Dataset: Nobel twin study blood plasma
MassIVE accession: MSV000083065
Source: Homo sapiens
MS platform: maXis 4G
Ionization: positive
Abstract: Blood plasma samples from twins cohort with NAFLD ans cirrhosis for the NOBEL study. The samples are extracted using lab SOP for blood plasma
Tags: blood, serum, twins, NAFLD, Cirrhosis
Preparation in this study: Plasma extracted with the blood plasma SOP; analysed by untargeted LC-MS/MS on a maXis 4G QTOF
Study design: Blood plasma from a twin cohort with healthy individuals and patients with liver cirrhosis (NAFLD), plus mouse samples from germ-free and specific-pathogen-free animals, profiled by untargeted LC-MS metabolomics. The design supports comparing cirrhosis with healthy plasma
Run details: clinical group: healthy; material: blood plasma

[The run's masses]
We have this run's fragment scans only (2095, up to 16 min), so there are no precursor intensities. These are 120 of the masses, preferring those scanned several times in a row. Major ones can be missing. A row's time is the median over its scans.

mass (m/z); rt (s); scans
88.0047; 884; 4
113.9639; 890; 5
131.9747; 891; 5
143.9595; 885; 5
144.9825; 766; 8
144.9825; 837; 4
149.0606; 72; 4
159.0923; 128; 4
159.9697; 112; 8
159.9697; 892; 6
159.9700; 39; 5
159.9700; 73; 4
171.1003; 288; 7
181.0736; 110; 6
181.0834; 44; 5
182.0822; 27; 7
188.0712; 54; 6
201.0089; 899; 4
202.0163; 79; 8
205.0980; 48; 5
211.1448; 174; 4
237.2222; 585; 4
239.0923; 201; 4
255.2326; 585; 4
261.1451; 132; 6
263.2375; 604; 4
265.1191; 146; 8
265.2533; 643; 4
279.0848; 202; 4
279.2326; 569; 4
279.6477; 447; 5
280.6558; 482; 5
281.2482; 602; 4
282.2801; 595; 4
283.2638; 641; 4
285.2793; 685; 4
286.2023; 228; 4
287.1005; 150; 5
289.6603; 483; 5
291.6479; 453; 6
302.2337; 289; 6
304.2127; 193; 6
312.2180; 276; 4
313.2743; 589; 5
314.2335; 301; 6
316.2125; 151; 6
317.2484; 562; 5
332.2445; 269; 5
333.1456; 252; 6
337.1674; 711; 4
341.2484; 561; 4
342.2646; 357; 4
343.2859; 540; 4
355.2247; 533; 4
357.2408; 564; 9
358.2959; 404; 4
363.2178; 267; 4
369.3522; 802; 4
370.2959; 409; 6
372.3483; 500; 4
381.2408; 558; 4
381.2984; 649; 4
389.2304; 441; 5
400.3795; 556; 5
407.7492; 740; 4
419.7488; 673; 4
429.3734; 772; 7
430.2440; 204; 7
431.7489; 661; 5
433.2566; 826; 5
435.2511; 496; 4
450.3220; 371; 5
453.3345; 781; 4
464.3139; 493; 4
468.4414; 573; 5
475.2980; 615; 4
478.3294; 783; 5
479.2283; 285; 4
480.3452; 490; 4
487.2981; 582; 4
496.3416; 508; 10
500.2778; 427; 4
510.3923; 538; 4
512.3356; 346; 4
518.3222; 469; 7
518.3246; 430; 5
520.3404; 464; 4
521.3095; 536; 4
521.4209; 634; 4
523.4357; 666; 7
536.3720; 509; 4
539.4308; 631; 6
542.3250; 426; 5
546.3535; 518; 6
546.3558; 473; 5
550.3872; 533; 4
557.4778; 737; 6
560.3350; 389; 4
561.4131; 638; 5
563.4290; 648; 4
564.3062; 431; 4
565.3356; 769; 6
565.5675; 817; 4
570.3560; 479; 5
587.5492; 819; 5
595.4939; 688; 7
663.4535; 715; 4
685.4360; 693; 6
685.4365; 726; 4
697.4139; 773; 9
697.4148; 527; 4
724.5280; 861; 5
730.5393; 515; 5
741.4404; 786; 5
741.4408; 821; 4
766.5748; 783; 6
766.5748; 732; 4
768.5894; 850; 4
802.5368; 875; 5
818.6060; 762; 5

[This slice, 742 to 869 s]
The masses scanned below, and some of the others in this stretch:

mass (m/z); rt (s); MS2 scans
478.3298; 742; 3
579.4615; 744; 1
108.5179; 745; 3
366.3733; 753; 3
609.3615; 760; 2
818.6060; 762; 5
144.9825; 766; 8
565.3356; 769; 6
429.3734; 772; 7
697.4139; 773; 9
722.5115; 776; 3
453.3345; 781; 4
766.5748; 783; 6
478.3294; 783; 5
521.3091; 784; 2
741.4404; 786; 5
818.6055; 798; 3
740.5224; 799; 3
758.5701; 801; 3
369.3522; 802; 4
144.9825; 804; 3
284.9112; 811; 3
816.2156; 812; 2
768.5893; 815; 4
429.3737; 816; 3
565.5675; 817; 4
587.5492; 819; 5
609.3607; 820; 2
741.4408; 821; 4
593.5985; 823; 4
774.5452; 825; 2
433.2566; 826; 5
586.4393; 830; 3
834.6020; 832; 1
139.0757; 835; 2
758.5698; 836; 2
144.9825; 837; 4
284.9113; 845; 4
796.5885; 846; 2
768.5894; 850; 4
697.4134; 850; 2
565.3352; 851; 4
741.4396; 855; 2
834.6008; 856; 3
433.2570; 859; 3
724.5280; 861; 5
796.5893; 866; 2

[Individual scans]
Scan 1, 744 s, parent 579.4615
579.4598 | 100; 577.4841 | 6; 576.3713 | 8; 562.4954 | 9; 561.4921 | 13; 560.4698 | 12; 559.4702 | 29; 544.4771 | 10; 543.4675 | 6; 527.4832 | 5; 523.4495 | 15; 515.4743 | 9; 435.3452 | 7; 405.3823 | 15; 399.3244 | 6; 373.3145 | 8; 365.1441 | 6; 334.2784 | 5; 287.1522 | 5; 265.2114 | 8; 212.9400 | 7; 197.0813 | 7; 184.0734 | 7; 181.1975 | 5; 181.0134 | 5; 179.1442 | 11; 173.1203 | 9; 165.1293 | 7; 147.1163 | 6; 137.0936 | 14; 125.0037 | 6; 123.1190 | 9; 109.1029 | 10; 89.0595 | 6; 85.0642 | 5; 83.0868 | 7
Low-mass fragments fit 89.0595 C4H9O2+, 83.0868 C6H11+.

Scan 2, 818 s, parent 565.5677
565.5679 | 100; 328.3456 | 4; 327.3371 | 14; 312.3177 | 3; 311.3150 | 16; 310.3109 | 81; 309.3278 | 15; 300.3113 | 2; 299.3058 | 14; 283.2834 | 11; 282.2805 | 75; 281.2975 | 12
Likely N-[2-(hexadecanoylamino)ethyl]octadecanamide, CCCCCCCCCCCCCCCCCC(=O)NCCNC(=O)CCCCCCCCCCCCCCC or a close isomer (C36H72N2O2, [M+H]+).
Peak assignments:
281.2975 = C18H37N2+
282.2805 = C18H36NO+
299.3058 = C18H39N2O+
309.3278 = C20H41N2+
310.3109 = C20H40NO+
327.3371 = C20H43N2O+
565.5679 = precursor

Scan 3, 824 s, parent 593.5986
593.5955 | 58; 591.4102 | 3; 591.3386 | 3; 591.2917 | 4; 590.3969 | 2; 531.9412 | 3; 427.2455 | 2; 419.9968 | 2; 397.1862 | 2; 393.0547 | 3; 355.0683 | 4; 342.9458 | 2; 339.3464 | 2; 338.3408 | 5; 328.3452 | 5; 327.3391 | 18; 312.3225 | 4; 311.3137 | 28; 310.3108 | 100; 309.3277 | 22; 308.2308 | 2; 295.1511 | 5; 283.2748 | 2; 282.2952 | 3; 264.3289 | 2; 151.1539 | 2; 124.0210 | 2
Tentative formulas, best first: C38H77N2O2+, score 0.56. Top candidate: [M+H]+ of C38H76N2O2. Assuming C38H77N2O2+: peaks explained: 327.3391 C20H43N2O+, 310.3108 C20H40NO+, 309.3277 C20H41N2+.

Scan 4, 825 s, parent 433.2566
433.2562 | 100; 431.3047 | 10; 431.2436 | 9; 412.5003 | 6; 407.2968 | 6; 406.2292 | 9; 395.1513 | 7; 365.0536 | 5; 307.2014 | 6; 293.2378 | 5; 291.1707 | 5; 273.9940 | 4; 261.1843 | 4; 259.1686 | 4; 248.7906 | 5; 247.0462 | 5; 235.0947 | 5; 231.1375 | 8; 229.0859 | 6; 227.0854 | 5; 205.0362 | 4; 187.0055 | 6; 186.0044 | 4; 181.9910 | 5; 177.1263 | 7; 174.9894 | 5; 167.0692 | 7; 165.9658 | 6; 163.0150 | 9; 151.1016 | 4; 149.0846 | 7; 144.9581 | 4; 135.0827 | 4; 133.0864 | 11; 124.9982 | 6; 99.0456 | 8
Ion formula probably C23H38NaO6+.

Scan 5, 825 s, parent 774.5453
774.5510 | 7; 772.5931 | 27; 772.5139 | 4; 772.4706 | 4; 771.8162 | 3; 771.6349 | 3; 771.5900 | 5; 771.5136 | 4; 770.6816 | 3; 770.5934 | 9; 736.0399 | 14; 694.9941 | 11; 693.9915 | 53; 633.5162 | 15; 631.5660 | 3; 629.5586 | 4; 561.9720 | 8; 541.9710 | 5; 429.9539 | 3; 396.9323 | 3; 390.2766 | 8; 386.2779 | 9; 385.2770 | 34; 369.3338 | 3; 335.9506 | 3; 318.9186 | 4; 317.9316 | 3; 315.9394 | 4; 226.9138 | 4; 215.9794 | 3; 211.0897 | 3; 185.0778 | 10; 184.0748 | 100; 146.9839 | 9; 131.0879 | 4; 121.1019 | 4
Likely formula C45H76NO7P ([M+H]+, ion C45H77NO7P+).
Peak assignments:
146.9839 = C4H4O4P+
184.0748 = C5H15NO4P+
385.2770 = C25H37O3+
390.2766 = C20H41NO4P+
774.5510 = precursor

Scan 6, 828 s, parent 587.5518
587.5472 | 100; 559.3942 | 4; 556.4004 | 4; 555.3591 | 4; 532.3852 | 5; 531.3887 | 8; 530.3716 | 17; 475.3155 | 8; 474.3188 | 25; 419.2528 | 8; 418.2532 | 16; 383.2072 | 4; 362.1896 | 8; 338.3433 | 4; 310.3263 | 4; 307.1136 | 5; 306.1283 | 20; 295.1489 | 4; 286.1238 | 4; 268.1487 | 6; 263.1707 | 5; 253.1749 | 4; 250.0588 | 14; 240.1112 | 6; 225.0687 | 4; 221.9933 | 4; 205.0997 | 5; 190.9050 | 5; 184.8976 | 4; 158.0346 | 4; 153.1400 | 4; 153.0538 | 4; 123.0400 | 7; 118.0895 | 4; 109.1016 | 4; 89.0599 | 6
Appears at about the same time as scan 2, and the two masses fit one molecule, C36H72N2O2, as [M+H]+ there and [M+Na]+ here. Going by this scan only: Low-mass fragments fit 153.1400 C9H17N2+, 109.1016 C8H13+, 89.0599 C4H9O2+.

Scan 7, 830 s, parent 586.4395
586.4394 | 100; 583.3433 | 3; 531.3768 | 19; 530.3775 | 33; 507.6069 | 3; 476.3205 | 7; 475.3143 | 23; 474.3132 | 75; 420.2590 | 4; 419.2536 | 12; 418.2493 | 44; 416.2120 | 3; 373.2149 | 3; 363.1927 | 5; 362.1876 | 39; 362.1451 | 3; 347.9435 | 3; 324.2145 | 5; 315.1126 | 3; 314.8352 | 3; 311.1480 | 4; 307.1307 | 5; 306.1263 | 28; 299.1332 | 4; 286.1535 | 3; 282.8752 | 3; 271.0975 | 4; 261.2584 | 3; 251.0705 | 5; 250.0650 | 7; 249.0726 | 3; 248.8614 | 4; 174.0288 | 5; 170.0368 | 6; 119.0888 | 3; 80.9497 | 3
Likely formula C36H60NO3P ([M+H]+, ion C36H61NO3P+). Likely class: Benzene and substituted derivatives. A better scan would help confirm this.
Peak assignments:
306.1263 = C16H21NO3P+
362.1876 = C20H29NO3P+
474.3132 = C28H45NO3P+
530.3775 = C32H53NO3P+
586.4394 = precursor

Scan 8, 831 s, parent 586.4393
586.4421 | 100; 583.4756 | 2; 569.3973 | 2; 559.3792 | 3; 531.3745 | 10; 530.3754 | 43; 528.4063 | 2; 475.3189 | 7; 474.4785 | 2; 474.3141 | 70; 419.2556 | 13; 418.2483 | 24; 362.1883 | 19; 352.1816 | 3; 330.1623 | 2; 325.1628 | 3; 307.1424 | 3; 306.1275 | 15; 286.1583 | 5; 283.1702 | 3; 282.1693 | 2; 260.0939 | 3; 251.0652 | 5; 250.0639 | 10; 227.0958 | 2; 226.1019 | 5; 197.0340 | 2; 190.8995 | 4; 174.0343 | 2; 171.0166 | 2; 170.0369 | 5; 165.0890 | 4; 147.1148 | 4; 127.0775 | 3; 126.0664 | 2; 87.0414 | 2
Ion formula probably C38H56N3O2+. A better scan would help confirm this.
Peak assignments:
306.1275 = C23H16N+
362.1883 = C22H24N3O2+
474.3141 = C30H40N3O2+
530.3754 = C34H48N3O2+
586.4421 = precursor

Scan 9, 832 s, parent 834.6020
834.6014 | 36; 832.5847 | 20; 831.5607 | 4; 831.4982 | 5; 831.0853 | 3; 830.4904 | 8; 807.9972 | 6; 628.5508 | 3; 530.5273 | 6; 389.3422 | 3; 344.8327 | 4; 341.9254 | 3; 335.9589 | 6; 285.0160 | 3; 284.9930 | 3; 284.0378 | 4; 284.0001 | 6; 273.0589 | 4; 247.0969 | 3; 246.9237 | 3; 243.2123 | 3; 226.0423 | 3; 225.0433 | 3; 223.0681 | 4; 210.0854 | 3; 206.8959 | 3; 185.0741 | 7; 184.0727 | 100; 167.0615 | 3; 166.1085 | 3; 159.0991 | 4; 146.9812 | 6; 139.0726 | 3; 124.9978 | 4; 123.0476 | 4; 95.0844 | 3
Composition C48H85NO8P+; not identified further.

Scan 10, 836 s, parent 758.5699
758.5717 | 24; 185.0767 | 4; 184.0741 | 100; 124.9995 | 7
Tentatively the lipid PC 34:2 (C42H80NO8P, [M+H]+).
Peak assignments:
124.9995 = C2H6O4P+
184.0741 = C5H15NO4P+
758.5717 = precursor

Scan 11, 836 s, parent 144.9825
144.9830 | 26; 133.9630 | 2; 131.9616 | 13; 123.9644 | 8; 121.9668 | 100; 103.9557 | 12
Likely inorganic or metal-containing ion.

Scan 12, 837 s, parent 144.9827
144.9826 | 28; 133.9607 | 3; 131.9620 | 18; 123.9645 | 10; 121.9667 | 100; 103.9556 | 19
Likely inorganic or metal-containing ion.

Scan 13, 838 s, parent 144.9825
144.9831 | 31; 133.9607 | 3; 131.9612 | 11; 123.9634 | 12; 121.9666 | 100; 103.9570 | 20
Likely inorganic or metal-containing ion.

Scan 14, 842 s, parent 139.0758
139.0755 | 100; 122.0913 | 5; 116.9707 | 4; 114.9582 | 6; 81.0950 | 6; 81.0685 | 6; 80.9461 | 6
Ion formula probably C8H11O2+. A better scan would help confirm this.

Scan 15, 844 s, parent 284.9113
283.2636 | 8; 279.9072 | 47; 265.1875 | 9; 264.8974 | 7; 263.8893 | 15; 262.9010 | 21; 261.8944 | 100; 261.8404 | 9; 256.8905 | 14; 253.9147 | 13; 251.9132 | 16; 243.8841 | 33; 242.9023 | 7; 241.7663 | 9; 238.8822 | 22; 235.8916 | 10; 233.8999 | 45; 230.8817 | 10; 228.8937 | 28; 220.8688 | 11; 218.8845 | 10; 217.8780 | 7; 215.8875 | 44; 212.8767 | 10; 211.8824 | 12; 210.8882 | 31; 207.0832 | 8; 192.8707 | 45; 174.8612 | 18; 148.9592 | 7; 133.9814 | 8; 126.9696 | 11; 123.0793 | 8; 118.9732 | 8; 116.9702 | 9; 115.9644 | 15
Likely inorganic or metal-containing ion.

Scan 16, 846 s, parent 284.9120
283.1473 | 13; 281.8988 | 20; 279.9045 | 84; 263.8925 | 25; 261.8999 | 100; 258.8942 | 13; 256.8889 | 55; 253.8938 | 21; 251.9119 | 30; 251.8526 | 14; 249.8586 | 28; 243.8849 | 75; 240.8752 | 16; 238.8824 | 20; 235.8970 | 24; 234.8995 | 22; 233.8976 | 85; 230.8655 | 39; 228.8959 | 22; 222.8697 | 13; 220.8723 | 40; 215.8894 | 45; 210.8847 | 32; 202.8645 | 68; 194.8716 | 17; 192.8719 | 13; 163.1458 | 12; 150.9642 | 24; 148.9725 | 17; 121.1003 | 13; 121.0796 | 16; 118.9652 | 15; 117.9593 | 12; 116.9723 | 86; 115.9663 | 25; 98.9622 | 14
Likely inorganic or metal-containing ion.

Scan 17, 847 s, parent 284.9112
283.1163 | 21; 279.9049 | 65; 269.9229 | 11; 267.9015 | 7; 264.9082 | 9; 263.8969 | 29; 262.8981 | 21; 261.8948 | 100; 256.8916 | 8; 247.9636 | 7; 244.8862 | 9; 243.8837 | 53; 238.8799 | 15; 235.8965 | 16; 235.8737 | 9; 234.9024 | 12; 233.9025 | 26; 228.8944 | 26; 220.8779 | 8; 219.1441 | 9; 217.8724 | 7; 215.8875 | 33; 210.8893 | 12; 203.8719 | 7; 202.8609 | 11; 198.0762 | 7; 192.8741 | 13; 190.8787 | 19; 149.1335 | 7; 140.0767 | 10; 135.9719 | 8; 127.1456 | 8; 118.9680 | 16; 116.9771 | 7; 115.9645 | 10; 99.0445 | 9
Likely inorganic or metal-containing ion.

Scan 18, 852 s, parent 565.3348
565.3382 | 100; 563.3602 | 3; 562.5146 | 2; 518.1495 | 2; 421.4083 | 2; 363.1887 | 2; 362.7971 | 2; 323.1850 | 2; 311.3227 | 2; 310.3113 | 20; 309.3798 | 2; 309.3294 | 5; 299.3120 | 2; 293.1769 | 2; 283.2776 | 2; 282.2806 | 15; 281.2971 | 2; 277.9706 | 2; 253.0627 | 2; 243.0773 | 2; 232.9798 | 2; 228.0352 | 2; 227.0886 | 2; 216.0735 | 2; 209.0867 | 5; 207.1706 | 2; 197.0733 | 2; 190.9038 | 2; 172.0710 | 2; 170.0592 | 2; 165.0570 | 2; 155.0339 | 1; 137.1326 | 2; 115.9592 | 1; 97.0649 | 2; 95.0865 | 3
Low-mass fragments fit 137.1326 C10H17+, 95.0865 C7H11+.

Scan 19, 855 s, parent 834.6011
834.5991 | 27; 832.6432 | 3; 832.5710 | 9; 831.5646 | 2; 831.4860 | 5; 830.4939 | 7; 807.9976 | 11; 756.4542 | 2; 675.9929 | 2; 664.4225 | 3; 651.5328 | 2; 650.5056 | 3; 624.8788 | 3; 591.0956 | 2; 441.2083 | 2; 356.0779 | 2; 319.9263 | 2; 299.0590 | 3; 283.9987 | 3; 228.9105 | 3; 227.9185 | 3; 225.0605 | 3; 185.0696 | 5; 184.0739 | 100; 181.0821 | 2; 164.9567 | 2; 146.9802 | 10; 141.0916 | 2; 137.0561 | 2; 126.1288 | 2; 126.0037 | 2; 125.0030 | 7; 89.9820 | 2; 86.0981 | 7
Likely formula C48H84NO8P ([M+H]+, ion C48H85NO8P+).
Peak assignments:
184.0739 = C5H15NO4P+
834.5991 = precursor

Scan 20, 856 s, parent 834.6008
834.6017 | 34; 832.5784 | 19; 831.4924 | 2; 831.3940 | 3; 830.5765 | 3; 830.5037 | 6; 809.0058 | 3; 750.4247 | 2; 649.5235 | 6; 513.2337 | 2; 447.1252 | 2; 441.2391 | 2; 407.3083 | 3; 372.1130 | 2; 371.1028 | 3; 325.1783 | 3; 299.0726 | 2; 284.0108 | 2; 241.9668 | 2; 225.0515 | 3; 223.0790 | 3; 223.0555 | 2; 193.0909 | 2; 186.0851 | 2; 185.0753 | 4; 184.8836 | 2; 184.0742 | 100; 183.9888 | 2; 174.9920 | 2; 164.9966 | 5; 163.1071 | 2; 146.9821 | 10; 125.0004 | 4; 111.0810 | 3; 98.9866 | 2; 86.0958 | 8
Likely formula C48H84NO8P ([M+H]+, ion C48H85NO8P+). A better scan would help confirm this.
Peak assignments:
125.0004 = C2H6O4P+
184.0742 = C5H15NO4P+
649.5235 = C43H69O4+
834.6017 = precursor

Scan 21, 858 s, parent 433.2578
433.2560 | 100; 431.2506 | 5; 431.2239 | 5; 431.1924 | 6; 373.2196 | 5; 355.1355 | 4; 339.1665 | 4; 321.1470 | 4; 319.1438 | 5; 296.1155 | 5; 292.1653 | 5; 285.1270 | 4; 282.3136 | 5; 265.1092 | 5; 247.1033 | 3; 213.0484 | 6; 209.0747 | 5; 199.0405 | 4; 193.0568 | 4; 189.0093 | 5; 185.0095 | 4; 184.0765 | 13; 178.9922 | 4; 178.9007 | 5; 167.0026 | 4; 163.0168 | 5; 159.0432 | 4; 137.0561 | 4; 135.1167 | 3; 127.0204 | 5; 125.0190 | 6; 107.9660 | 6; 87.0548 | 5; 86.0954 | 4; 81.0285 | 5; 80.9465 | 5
Low-mass fragments fit 135.1167 C10H15+, 87.0548 C3H7N2O+.

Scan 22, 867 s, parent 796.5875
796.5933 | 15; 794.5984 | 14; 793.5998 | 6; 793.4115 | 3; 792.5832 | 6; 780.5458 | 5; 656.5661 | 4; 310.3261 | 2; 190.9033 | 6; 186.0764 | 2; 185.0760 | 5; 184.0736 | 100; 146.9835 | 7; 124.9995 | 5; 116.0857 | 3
Ion formula probably C45H83NO8P+.
Peak assignments:
124.9995 = C2H6O4P+
184.0736 = C5H15NO4P+
796.5933 = precursor

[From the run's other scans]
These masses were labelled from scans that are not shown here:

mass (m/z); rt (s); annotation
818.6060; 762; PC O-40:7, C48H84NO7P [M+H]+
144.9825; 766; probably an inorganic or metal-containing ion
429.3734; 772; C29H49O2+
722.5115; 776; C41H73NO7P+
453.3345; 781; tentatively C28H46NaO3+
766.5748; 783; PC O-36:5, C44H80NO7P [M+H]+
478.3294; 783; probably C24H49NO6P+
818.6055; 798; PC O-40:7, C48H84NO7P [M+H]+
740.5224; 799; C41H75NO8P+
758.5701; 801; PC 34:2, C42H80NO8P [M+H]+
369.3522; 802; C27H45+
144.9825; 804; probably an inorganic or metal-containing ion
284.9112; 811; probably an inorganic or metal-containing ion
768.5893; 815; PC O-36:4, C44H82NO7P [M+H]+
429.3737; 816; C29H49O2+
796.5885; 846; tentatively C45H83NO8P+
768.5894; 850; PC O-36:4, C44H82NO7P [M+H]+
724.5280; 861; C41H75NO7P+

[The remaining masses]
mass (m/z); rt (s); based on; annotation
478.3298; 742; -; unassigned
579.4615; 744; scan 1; unassigned
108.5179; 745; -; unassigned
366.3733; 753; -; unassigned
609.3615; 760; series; likely a PEG-type polymer or detergent, in a series with steps of C2H4O
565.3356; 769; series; likely a PEG-type polymer or detergent, in a series with steps of C2H4O
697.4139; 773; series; likely a PEG-type polymer or detergent, in a series with steps of C2H4O
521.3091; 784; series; likely a PEG-type polymer or detergent, in a series with steps of C2H4O
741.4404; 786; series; likely a PEG-type polymer or detergent, in a series with steps of C2H4O
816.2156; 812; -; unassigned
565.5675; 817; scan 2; likely N-[2-(hexadecanoylamino)ethyl]octadecanamide or an isomer, C36H72N2O2 [M+H]+, usually a lab contaminant
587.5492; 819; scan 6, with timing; probably [M+Na]+ of the molecule that gives 565.5675 (likely N-[2-(hexadecanoylamino)ethyl]octadecanamide or an isomer), usually a lab contaminant
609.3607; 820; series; likely a PEG-type polymer or detergent, in a series with steps of C2H4O
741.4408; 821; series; likely a PEG-type polymer or detergent, in a series with steps of C2H4O
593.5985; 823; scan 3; unassigned
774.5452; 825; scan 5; probably C45H76NO7P [M+H]+
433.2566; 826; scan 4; tentatively C23H38NaO6+, in a PEG-type series, so probably a contaminant
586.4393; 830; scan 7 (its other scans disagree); probably C36H60NO3P [M+H]+
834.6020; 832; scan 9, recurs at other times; probably C48H85NO8P+ (perhaps background, or a peak's tail)
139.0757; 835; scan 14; tentatively C8H11O2+
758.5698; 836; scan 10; tentatively PC 34:2, C42H80NO8P [M+H]+
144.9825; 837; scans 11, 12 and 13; probably an inorganic or metal-containing ion
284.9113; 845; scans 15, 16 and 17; probably an inorganic or metal-containing ion
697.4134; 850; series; likely a PEG-type polymer or detergent, in a series with steps of C2H4O
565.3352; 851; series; likely a PEG-type polymer or detergent, in a series with steps of C2H4O
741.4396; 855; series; likely a PEG-type polymer or detergent, in a series with steps of C2H4O
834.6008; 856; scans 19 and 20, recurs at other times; probably C48H84NO8P [M+H]+ (perhaps background, or a peak's tail)
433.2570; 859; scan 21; unassigned
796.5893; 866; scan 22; tentatively C45H83NO8P+

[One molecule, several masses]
- At 817 s, 2 masses probably come from one molecule, likely N-[2-(hexadecanoylamino)ethyl]octadecanamide or an isomer (C36H72N2O2), usually a lab contaminant: 565.5675 [M+H]+ and 587.5492 [M+Na]+.